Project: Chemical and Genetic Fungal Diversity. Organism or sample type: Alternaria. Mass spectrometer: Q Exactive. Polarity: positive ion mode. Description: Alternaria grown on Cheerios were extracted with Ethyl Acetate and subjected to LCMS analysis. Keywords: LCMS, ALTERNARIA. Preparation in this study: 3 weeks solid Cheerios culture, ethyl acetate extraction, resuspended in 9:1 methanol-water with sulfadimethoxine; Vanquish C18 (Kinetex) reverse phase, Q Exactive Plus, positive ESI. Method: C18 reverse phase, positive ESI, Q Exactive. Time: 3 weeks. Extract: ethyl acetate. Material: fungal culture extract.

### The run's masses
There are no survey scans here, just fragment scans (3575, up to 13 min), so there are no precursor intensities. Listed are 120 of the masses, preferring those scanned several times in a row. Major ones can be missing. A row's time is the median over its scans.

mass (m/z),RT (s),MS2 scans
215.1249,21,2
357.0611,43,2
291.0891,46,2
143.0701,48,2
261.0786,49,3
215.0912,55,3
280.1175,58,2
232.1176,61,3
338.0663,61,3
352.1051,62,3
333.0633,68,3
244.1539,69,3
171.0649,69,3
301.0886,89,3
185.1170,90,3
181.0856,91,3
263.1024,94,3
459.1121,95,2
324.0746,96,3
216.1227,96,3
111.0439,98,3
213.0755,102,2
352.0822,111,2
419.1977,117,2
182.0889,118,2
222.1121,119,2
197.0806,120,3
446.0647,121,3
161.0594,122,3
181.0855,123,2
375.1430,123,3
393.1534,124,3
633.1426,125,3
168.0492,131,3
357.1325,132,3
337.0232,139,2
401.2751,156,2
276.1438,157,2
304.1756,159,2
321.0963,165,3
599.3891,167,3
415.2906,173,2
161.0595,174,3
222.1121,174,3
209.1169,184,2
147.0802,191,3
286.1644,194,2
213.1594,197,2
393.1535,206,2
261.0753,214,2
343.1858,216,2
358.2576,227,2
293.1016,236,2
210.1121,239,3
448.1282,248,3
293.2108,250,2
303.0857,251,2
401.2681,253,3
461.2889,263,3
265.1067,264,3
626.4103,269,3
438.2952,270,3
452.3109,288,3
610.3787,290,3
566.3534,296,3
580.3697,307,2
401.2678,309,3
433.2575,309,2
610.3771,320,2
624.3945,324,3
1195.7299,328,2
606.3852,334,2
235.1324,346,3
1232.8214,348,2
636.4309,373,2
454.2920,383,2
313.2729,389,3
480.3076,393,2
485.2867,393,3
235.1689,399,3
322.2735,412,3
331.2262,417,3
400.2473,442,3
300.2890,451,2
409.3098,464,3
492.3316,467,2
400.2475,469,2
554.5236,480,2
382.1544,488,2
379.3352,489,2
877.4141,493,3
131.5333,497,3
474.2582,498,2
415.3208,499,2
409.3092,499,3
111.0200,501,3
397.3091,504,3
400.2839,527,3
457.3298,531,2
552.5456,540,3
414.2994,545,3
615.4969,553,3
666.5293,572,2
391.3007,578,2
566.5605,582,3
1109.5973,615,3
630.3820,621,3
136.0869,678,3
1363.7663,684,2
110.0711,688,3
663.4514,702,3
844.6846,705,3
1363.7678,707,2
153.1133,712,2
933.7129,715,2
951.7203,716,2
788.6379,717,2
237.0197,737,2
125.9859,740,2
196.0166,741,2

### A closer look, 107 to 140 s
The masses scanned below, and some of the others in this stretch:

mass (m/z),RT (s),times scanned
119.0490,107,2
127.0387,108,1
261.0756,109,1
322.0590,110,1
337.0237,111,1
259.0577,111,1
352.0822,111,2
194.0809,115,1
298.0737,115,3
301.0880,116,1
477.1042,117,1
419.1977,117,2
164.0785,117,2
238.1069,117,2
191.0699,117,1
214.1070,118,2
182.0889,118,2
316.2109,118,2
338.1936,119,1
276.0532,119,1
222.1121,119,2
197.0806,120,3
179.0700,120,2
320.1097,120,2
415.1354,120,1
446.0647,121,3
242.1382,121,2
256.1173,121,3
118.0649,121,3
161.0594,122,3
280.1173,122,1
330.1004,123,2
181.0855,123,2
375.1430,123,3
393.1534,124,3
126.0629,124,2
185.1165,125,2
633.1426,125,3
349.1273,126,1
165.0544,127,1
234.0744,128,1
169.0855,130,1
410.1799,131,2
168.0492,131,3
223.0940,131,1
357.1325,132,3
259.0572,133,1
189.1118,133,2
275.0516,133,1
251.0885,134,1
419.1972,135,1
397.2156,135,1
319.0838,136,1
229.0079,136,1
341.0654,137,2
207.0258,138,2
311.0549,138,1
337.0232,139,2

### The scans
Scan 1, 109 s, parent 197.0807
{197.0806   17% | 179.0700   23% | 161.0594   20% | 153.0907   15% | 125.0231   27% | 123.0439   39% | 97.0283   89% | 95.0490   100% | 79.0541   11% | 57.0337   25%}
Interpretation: Composition C10H13O4+; not identified further. Confidence 1.00.
Peak formulas, by exact mass: 197.0806 = C10H13O4+ precursor; 179.0700 = C10H11O3+ (loss of H2O); 161.0594 = C10H9O2+ (loss of 2 H2O); 153.0907 = C9H13O2+ (loss of CO2); 125.0231 = C6H5O3+ (loss of C4H8O); 123.0439 = C7H7O2+ (loss of C3H6O2); 97.0283 = C5H5O2+; 95.0490 = C6H7O+; 79.0541 = C6H7+; 57.0337 = C3H5O+

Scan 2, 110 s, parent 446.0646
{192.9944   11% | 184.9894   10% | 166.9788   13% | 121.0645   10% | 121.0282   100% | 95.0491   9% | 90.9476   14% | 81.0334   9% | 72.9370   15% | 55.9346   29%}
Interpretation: Fragments with one fitting formula: 121.0645 C8H9O+, 95.0491 C6H7O+, 81.0334 C5H5O+. No confident formula. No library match.

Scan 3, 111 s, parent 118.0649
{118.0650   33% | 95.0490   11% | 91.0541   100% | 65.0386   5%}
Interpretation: Composition C8H8N+; not identified further. Confidence 1.00.
Peak formulas, by exact mass: 118.0650 = C8H8N+ precursor; 91.0541 = C7H7+ (loss of HCN); 65.0386 = C5H5+ (loss of C3H3N)

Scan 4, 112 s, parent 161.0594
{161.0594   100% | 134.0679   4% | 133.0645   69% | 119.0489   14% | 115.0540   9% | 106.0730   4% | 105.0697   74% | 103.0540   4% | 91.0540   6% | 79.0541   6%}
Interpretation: Composition C10H9O2+; not identified further. Confidence 1.00.
Peak formulas, by exact mass: 161.0594 = C10H9O2+ precursor; 133.0645 = C9H9O+ (loss of CO); 119.0489 = C8H7O+ (loss of C2H2O); 115.0540 = C9H7+ (loss of CH2O2); 105.0697 = C8H9+ (loss of C2O2); 103.0540 = C8H7+ (loss of C2H2O2); 91.0540 = C7H7+ (loss of C3H2O2); 79.0541 = C6H7+ (loss of C4H2O2)

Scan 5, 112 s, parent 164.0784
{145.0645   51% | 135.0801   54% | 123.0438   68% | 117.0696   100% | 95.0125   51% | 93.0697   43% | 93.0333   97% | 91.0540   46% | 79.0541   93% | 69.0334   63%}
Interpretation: Fragments with one fitting formula: 69.0334 C4H5O+. No confident formula. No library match.

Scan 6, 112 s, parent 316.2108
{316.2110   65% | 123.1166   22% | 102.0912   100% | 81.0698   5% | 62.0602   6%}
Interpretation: C16H30NO5+; most likely C16H29NO5 as [M+H]+. No structure assigned. Confidence 0.91. Likely class: Fatty Acyls.
Peak formulas, by exact mass: 316.2110 = C16H30NO5+ precursor; 123.1166 = C9H15+; 102.0912 = C5H12NO+; 81.0698 = C6H9+; 62.0602 = C2H8NO+
Candidates for C16H29NO5 [M+H]+, with the chance of each: COC(=O)CCC(=O)OCCN1C(C)(C)CC(O)CC1(C)C (0.11); CC1(C)CC(OC(=O)CCCC(=O)O)CC(C)(C)N1CCO (in silico) (0.03); COC(=O)CCC(=O)OC1CC(C)(C)N(CCO)C(C)(C)C1 (in silico) (0.03); not listed (0.83)

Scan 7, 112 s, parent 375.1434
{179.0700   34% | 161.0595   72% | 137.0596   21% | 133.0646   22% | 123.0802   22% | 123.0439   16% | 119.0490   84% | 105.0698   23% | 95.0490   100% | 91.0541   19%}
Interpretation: Tentative composition C20H23O7+. Confidence 0.81.
Peak formulas, by exact mass: 179.0700 = C10H11O3+; 161.0595 = C10H9O2+; 137.0596 = C8H9O2+; 133.0646 = C9H9O+; 123.0802 = C8H11O+; 123.0439 = C7H7O2+; 119.0490 = C8H7O+; 105.0698 = C8H9+; 95.0490 = C6H7O+; 91.0541 = C7H7+

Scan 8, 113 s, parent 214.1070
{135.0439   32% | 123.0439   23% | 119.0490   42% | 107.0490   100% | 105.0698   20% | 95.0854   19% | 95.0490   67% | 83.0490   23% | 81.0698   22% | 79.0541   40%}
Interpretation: Composition C10H16NO4+; not identified further. Confidence 1.00.
Peak formulas, by exact mass: 135.0439 = C8H7O2+; 123.0439 = C7H7O2+ (loss of C3H9NO2); 119.0490 = C8H7O+; 107.0490 = C7H7O+; 105.0698 = C8H9+; 95.0854 = C7H11+; 95.0490 = C6H7O+; 83.0490 = C5H7O+; 81.0698 = C6H9+; 79.0541 = C6H7+

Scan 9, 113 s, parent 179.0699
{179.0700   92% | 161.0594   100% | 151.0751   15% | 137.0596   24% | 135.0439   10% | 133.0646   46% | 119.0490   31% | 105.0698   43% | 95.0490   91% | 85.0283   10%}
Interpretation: Composition C10H11O3+; not identified further. Confidence 1.00.
Peak formulas, by exact mass: 179.0700 = C10H11O3+ precursor; 161.0594 = C10H9O2+ (loss of H2O); 151.0751 = C9H11O2+ (loss of CO); 137.0596 = C8H9O2+ (loss of C2H2O); 135.0439 = C8H7O2+ (loss of C2H4O); 133.0646 = C9H9O+ (loss of CH2O2); 119.0490 = C8H7O+ (loss of C2H4O2); 105.0698 = C8H9+ (loss of C2H2O3); 95.0490 = C6H7O+ (loss of C4H4O2); 85.0283 = C4H5O2+ (loss of C6H6O)

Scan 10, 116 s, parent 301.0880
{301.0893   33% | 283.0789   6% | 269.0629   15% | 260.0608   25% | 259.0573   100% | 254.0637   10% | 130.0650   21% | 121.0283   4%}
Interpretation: Mass differences fit CH4O to 269.0629. No confident formula. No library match.

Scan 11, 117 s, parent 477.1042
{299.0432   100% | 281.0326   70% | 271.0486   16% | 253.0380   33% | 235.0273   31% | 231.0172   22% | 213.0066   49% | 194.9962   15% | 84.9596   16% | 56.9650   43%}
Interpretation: Likely metal adduct ion. Confidence 0.78.

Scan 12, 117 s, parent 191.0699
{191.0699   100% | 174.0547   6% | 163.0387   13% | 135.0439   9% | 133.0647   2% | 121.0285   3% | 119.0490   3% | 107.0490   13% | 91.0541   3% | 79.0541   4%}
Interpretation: Composition C11H11O3+; not identified further. Confidence 0.94.
Peak formulas, by exact mass: 191.0699 = C11H11O3+ precursor; 163.0387 = C9H7O3+ (loss of C2H4); 135.0439 = C8H7O2+ (loss of C3H4O); 133.0647 = C9H9O+ (loss of C2H2O2); 121.0285 = C7H5O2+ (loss of C4H6O); 119.0490 = C8H7O+ (loss of C3H4O2); 107.0490 = C7H7O+ (loss of C4H4O2); 91.0541 = C7H7+; 79.0541 = C6H7+

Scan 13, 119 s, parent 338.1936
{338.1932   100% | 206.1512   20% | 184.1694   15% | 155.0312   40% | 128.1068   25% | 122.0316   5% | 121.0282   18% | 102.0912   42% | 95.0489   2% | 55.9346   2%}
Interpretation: Tentative composition C16H29NNaO5+. Confidence 0.64.
Peak formulas, by exact mass: 338.1932 = C16H29NNaO5+ precursor; 206.1512 = C11H21NNaO+; 184.1694 = C11H22NO+; 155.0312 = C5H8NaO4+; 128.1068 = C7H14NO+; 121.0282 = C7H5O2+; 102.0912 = C5H12NO+; 95.0489 = C6H7O+
Candidates for C16H29NO5 [M+Na]+, with the chance of each: COC(=O)CCC(=O)OC1CC(C)(C)N(CCO)C(C)(C)C1 (in silico) (0.12); not listed (0.88)

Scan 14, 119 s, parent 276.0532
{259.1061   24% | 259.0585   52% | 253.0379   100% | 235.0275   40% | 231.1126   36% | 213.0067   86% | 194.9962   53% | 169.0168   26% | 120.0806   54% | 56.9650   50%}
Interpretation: Likely metal adduct ion. Confidence 0.65.

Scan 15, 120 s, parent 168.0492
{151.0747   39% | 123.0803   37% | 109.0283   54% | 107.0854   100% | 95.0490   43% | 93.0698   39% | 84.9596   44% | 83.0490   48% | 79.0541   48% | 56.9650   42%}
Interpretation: Fragments with one fitting formula: 95.0490 C6H7O+, 93.0698 C7H9+, 83.0490 C5H7O+, 79.0541 C6H7+. No confident formula. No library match.

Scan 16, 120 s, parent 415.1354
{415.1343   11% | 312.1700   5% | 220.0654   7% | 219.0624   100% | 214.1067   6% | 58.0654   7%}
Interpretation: Composition C20H24NaO8+; not identified further. Confidence 0.93.
Peak formulas, by exact mass: 415.1343 = C20H24NaO8+ precursor; 219.0624 = C10H12NaO4+

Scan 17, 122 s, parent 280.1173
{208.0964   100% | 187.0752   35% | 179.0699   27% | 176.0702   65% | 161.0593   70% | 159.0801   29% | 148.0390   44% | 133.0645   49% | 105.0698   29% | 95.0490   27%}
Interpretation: Composition C14H18NO5+; not identified further. Confidence 0.99.
Peak formulas, by exact mass: 208.0964 = C11H14NO3+ (loss of C3H4O2); 187.0752 = C12H11O2+ (loss of C2H7NO3); 179.0699 = C10H11O3+; 176.0702 = C10H10NO2+; 161.0593 = C10H9O2+; 159.0801 = C11H11O+; 148.0390 = C8H6NO2+; 133.0645 = C9H9O+; 105.0698 = C8H9+; 95.0490 = C6H7O+
Candidates, with the chance of each: C=C1C(O)C2(C(=O)N1OC)C(=CCC)C=CC(=O)C2O as [M+H]+ (0.32); CCC=C1C=CC(=O)C(O)C12C(=O)N(OC)C1(C)OC21 as [M+H]+ (0.08); CC=CC1C=CC(=O)C(O)C12C(=O)N(OC)C(C)(O)C2O as [M+H-H2O]+ (0.04); not listed (0.56)

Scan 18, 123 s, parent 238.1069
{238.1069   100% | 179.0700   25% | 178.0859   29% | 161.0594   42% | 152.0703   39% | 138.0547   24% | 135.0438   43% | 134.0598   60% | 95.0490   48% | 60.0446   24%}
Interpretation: Composition C12H16NO4+; not identified further. Confidence 0.99.
Peak formulas, by exact mass: 238.1069 = C12H16NO4+ precursor; 179.0700 = C10H11O3+ (loss of C2H5NO); 178.0859 = C10H12NO2+ (loss of C2H4O2); 161.0594 = C10H9O2+ (loss of C2H7NO2); 152.0703 = C8H10NO2+ (loss of C4H6O2); 138.0547 = C7H8NO2+; 135.0438 = C8H7O2+; 134.0598 = C8H8NO+; 95.0490 = C6H7O+; 60.0446 = C2H6NO+

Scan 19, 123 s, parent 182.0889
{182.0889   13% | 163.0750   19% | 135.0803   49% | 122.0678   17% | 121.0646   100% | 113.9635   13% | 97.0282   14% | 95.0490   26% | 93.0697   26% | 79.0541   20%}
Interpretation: Composition C10H13O3+; not identified further. The selected precursor is its M+1 isotope peak. Confidence 0.98.

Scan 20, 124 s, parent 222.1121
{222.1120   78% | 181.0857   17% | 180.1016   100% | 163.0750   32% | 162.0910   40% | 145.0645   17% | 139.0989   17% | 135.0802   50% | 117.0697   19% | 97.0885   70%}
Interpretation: Composition C12H16NO3+; not identified further. Confidence 1.00.
Peak formulas, by exact mass: 222.1120 = C12H16NO3+ precursor; 181.0857 = C10H13O3+ (loss of C2H3N); 180.1016 = C10H14NO2+ (loss of C2H2O); 163.0750 = C10H11O2+ (loss of C2H5NO); 162.0910 = C10H12NO+ (loss of C2H4O2); 145.0645 = C10H9O+ (loss of C2H7NO2); 135.0802 = C9H11O+ (loss of C3H5NO2); 117.0697 = C9H9+

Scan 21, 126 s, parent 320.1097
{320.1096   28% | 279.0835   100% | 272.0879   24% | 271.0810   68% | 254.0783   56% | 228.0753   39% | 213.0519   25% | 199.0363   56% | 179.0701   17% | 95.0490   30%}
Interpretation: Tentative composition C14H19NNaO6+. Confidence 0.61.
Peak formulas, by exact mass: 320.1096 = C14H19NNaO6+ precursor; 279.0835 = C12H16NaO6+ (loss of C2H3N); 228.0753 = C12H13NaO3+•; 213.0519 = C11H10NaO3+; 199.0363 = C10H8NaO3+; 179.0701 = C10H11O3+; 95.0490 = C6H7O+

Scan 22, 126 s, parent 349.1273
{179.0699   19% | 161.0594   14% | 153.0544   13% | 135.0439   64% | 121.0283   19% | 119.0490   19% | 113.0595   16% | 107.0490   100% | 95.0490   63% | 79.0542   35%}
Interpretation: Tentative composition C18H21O7+. Confidence 0.63.
Peak formulas, by exact mass: 179.0699 = C10H11O3+; 161.0594 = C10H9O2+; 153.0544 = C8H9O3+; 135.0439 = C8H7O2+; 121.0283 = C7H5O2+; 119.0490 = C8H7O+; 113.0595 = C6H9O2+; 107.0490 = C7H7O+; 95.0490 = C6H7O+; 79.0542 = C6H7+

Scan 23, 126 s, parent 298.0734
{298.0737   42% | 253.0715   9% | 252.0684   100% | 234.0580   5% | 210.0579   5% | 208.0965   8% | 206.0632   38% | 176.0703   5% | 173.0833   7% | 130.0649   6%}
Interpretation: Composition C13H16NO5S+; not identified further. Confidence 0.98.
Peak formulas, by exact mass: 298.0737 = C13H16NO5S+ precursor; 252.0684 = C12H14NO3S+ (loss of CH2O2); 234.0580 = C12H12NO2S+ (loss of CH2O2 + H2O); 210.0579 = C10H12NO2S+ (loss of C3H4O3); 208.0965 = C11H14NO3+ (loss of C2H2O2S); 206.0632 = C11H12NOS+ (loss of C2H4O4); 176.0703 = C10H10NO2+; 130.0649 = C9H8N+

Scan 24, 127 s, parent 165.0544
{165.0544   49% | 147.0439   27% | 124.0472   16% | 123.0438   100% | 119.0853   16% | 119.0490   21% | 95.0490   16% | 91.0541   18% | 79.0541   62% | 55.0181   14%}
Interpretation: Composition C9H9O3+; not identified further. Confidence 1.00.
Peak formulas, by exact mass: 165.0544 = C9H9O3+ precursor; 147.0439 = C9H7O2+ (loss of H2O); 123.0438 = C7H7O2+ (loss of C2H2O); 119.0490 = C8H7O+ (loss of CH2O2); 95.0490 = C6H7O+ (loss of C3H2O2); 91.0541 = C7H7+ (loss of C2H2O3); 79.0541 = C6H7+ (loss of C3H2O3); 55.0181 = C3H3O+

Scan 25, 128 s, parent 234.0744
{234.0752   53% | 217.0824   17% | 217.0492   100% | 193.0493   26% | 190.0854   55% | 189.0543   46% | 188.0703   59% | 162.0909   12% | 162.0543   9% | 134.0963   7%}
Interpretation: Mass differences fit CO2 to 190.0854. Fragments with one fitting formula: 134.0963 C9H12N+. No confident formula. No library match.

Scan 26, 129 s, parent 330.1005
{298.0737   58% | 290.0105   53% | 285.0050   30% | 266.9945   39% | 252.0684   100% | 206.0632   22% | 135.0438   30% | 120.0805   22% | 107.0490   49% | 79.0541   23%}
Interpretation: Likely metal adduct ion. Confidence 0.56.

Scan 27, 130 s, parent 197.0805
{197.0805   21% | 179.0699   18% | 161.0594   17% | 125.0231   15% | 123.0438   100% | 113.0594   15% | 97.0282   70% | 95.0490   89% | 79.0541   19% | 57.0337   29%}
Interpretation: Composition C10H13O4+; not identified further. Confidence 1.00.
Peak formulas, by exact mass: 197.0805 = C10H13O4+ precursor; 179.0699 = C10H11O3+ (loss of H2O); 161.0594 = C10H9O2+ (loss of 2 H2O); 125.0231 = C6H5O3+ (loss of C4H8O); 123.0438 = C7H7O2+ (loss of C3H6O2); 113.0594 = C6H9O2+ (loss of C4H4O2); 97.0282 = C5H5O2+; 95.0490 = C6H7O+; 79.0541 = C6H7+; 57.0337 = C3H5O+

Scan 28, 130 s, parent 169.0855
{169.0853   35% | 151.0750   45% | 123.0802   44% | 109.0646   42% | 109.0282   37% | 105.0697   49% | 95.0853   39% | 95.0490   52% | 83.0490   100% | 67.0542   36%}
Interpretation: Composition C9H13O3+; not identified further. Confidence 0.99.
Peak formulas, by exact mass: 169.0853 = C9H13O3+ precursor; 151.0750 = C9H11O2+ (loss of H2O); 123.0802 = C8H11O+ (loss of CH2O2); 109.0646 = C7H9O+ (loss of C2H4O2); 109.0282 = C6H5O2+ (loss of C3H8O); 105.0697 = C8H9+ (loss of CH2O2 + H2O); 95.0853 = C7H11+ (loss of C2H2O3); 95.0490 = C6H7O+ (loss of C3H6O2); 83.0490 = C5H7O+ (loss of C4H6O2); 67.0542 = C5H7+

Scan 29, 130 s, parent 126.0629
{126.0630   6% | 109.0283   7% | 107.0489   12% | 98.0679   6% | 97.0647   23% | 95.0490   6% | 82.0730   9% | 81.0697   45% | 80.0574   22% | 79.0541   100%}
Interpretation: C7H9O2+; most likely C7H8O2 as [M+H]+. No structure assigned. The selected precursor is its M+1 isotope peak. Confidence 0.79.

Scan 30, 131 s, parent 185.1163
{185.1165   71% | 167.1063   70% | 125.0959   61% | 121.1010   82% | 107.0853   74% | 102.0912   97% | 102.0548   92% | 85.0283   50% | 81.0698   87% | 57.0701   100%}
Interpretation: Mass differences fit H2O to 167.1063, C2H4O2 to 125.0959, CH2O2 + H2O to 121.1010. Fragments with one fitting formula: 125.0959 C8H13O+, 121.1010 C9H13+, 107.0853 C8H11+, 85.0283 C4H5O2+, 81.0698 C6H9+, 57.0701 C4H9+. No confident formula. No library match.

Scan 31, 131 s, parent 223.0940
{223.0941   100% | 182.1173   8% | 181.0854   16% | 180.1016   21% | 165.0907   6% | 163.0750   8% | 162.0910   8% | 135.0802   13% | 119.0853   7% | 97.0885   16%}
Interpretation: No confident formula. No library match.

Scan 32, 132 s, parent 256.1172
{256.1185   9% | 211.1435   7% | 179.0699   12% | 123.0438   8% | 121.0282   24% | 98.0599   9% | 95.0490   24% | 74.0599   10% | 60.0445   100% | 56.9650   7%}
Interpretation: Tentative composition C12H18NO5+. Confidence 0.81.
Peak formulas, by exact mass: 256.1185 = C12H18NO5+ precursor; 179.0699 = C10H11O3+ (loss of C2H7NO2); 123.0438 = C7H7O2+; 121.0282 = C7H5O2+; 98.0599 = C5H8NO+; 95.0490 = C6H7O+; 74.0599 = C3H8NO+; 60.0445 = C2H6NO+

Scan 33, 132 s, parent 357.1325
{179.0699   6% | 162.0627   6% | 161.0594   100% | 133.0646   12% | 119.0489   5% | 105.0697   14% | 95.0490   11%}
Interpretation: Composition C20H21O6+; not identified further. Confidence 1.00.
Peak formulas, by exact mass: 179.0699 = C10H11O3+; 161.0594 = C10H9O2+; 133.0646 = C9H9O+; 119.0489 = C8H7O+; 105.0697 = C8H9+; 95.0490 = C6H7O+

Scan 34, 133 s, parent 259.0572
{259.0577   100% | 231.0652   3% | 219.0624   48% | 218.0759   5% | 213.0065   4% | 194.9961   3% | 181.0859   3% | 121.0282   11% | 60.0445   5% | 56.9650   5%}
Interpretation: Tentative composition C12H12NaO5+. This ion alone may not settle the call. Confidence 0.84.
Peak formulas, by exact mass: 259.0577 = C12H12NaO5+ precursor; 121.0282 = C7H5O2+

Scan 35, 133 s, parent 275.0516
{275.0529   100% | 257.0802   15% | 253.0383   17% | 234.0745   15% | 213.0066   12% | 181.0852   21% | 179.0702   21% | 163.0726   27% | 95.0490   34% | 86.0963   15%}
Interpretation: Fragments with one fitting formula: 95.0490 C6H7O+. No confident formula. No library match.

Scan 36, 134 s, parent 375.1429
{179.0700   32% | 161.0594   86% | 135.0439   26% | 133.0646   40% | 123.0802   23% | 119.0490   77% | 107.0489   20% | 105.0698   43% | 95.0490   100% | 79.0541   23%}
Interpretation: Tentative composition C20H23O7+. Confidence 0.81.
Peak formulas, by exact mass: 179.0700 = C10H11O3+; 161.0594 = C10H9O2+; 135.0439 = C8H7O2+; 133.0646 = C9H9O+; 123.0802 = C8H11O+; 119.0490 = C8H7O+; 107.0489 = C7H7O+; 105.0698 = C8H9+; 95.0490 = C6H7O+; 79.0541 = C6H7+

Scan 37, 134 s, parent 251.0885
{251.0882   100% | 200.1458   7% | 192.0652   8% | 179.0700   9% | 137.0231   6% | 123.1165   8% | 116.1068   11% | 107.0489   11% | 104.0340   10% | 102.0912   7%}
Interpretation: C11H16NaO5+; most likely C11H16O5 as [M+Na]+. No structure assigned. A better scan would help confirm this. Confidence 0.88.
Peak formulas, by exact mass: 251.0882 = C11H16NaO5+ precursor; 179.0700 = C10H11O3+; 137.0231 = C7H5O3+; 123.1165 = C9H15+; 107.0489 = C7H7O+

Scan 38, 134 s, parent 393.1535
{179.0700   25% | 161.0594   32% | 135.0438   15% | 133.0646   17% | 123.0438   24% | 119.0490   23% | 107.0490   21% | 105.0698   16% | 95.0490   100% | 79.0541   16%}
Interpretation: Tentative composition C20H25O8+. Confidence 0.81.
Peak formulas, by exact mass: 179.0700 = C10H11O3+; 161.0594 = C10H9O2+; 135.0438 = C8H7O2+; 133.0646 = C9H9O+; 123.0438 = C7H7O2+; 119.0490 = C8H7O+; 107.0490 = C7H7O+; 105.0698 = C8H9+; 95.0490 = C6H7O+; 79.0541 = C6H7+
Candidates, with the chance of each: Vermiculine, CC(=O)CC1CCC(=O)C=CC(=O)OC(CC(C)=O)CCC(=O)C=CC(=O)O1 as [M+H]+ (0.19); Diplopyrone, CC(O)C1C=CC2OC(=O)C=CC2O1 as [2M+H]+ (0.10); Diplobifuranylone D, CC(O)C1C=CC(C2C=CC(=O)O2)O1 as [2M+H]+ (0.03); not listed (0.68)

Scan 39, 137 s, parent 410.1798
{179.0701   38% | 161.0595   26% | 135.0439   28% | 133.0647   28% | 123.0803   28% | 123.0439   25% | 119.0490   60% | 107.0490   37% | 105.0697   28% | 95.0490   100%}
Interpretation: Tentative composition C20H28NO8+. Confidence 0.63.
Peak formulas, by exact mass: 179.0701 = C10H11O3+; 161.0595 = C10H9O2+; 135.0439 = C8H7O2+; 133.0647 = C9H9O+; 123.0803 = C8H11O+; 123.0439 = C7H7O2+; 119.0490 = C8H7O+; 107.0490 = C7H7O+; 105.0697 = C8H9+; 95.0490 = C6H7O+
Candidates for C20H24O8 [M+NH4]+, with the chance of each: Vermiculine, CC(=O)CC1CCC(=O)C=CC(=O)OC(CC(C)=O)CCC(=O)C=CC(=O)O1 (0.20); Vermiculinic acid, CC(=O)C=CCCC(=O)C=CC(=O)OC(CCC(=O)C=CC(=O)O)CC(C)=O (0.13); not listed (0.67)

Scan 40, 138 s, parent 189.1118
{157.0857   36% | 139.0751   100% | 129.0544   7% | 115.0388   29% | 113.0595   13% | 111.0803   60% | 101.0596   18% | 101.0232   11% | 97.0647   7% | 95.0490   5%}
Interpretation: C9H17O4+; most likely C9H16O4 as [M+H]+. No structure assigned. Confidence 0.97.
Peak formulas, by exact mass: 157.0857 = C8H13O3+ (loss of CH4O); 139.0751 = C8H11O2+; 129.0544 = C6H9O3+ (loss of C3H8O); 115.0388 = C5H7O3+ (loss of C4H10O); 113.0595 = C6H9O2+ (loss of C3H8O2); 111.0803 = C7H11O+ (loss of C2H6O3); 101.0596 = C5H9O2+ (loss of C4H8O2); 101.0232 = C4H5O3+ (loss of C5H12O); 97.0647 = C6H9O+ (loss of C3H8O3); 95.0490 = C6H7O+

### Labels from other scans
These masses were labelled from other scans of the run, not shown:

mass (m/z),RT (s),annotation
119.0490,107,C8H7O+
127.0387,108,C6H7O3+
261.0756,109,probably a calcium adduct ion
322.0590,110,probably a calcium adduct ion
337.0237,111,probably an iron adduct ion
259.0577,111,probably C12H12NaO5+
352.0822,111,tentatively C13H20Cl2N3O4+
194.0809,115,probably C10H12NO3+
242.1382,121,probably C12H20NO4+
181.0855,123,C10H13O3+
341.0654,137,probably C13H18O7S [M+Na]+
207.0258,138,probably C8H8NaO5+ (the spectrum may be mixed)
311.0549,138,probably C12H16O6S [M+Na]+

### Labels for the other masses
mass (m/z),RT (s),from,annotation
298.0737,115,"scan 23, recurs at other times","C13H16NO5S+ (perhaps background, or a peak's tail)"
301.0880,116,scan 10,unassigned
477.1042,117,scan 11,probably a metal adduct ion
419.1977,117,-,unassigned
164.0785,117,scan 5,unassigned
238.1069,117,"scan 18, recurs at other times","C12H16NO4+ (perhaps background, or a peak's tail)"
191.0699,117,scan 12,C11H11O3+
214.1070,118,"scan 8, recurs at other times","C10H16NO4+ (perhaps background, or a peak's tail)"
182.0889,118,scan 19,perhaps an isotope peak of C10H13O3+
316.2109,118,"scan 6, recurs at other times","probably C16H29NO5 [M+H]+ (perhaps background, or a peak's tail)"
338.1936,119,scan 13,tentatively C16H29NNaO5+
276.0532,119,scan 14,probably a metal adduct ion
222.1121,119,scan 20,C12H16NO3+
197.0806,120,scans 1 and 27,C10H13O4+
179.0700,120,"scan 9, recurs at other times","C10H11O3+ (perhaps background, or a peak's tail)"
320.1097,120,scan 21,tentatively C14H19NNaO6+
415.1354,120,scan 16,C20H24NaO8+
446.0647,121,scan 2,unassigned
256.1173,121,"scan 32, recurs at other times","tentatively C12H18NO5+ (perhaps background, or a peak's tail)"
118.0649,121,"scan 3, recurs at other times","C8H8N+ (perhaps background, or a peak's tail)"
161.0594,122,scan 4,C10H9O2+
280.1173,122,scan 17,C14H18NO5+
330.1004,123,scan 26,probably a metal adduct ion
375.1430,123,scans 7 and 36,tentatively C20H23O7+
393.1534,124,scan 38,tentatively C20H25O8+
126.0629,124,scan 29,perhaps an isotope peak of C7H9O2+
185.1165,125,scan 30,unassigned
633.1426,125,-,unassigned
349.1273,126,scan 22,tentatively C18H21O7+
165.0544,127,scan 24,C9H9O3+
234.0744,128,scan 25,unassigned
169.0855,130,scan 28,C9H13O3+
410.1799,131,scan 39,tentatively C20H28NO8+
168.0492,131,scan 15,unassigned
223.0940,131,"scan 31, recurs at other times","unassigned (perhaps background, or a peak's tail)"
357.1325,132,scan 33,C20H21O6+
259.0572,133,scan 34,tentatively C12H12NaO5+
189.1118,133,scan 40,probably C9H16O4 [M+H]+
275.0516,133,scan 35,unassigned
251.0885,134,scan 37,probably C11H16O5 [M+Na]+
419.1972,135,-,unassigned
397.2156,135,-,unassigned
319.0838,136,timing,probably [M+H]+ of the molecule that gives 341.0654 (C13H18O7S)
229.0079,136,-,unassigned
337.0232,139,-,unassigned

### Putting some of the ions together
- At 137 s, 2 masses probably come from one molecule, C13H18O7S: 341.0654 [M+Na]+ and 319.0838 [M+H]+.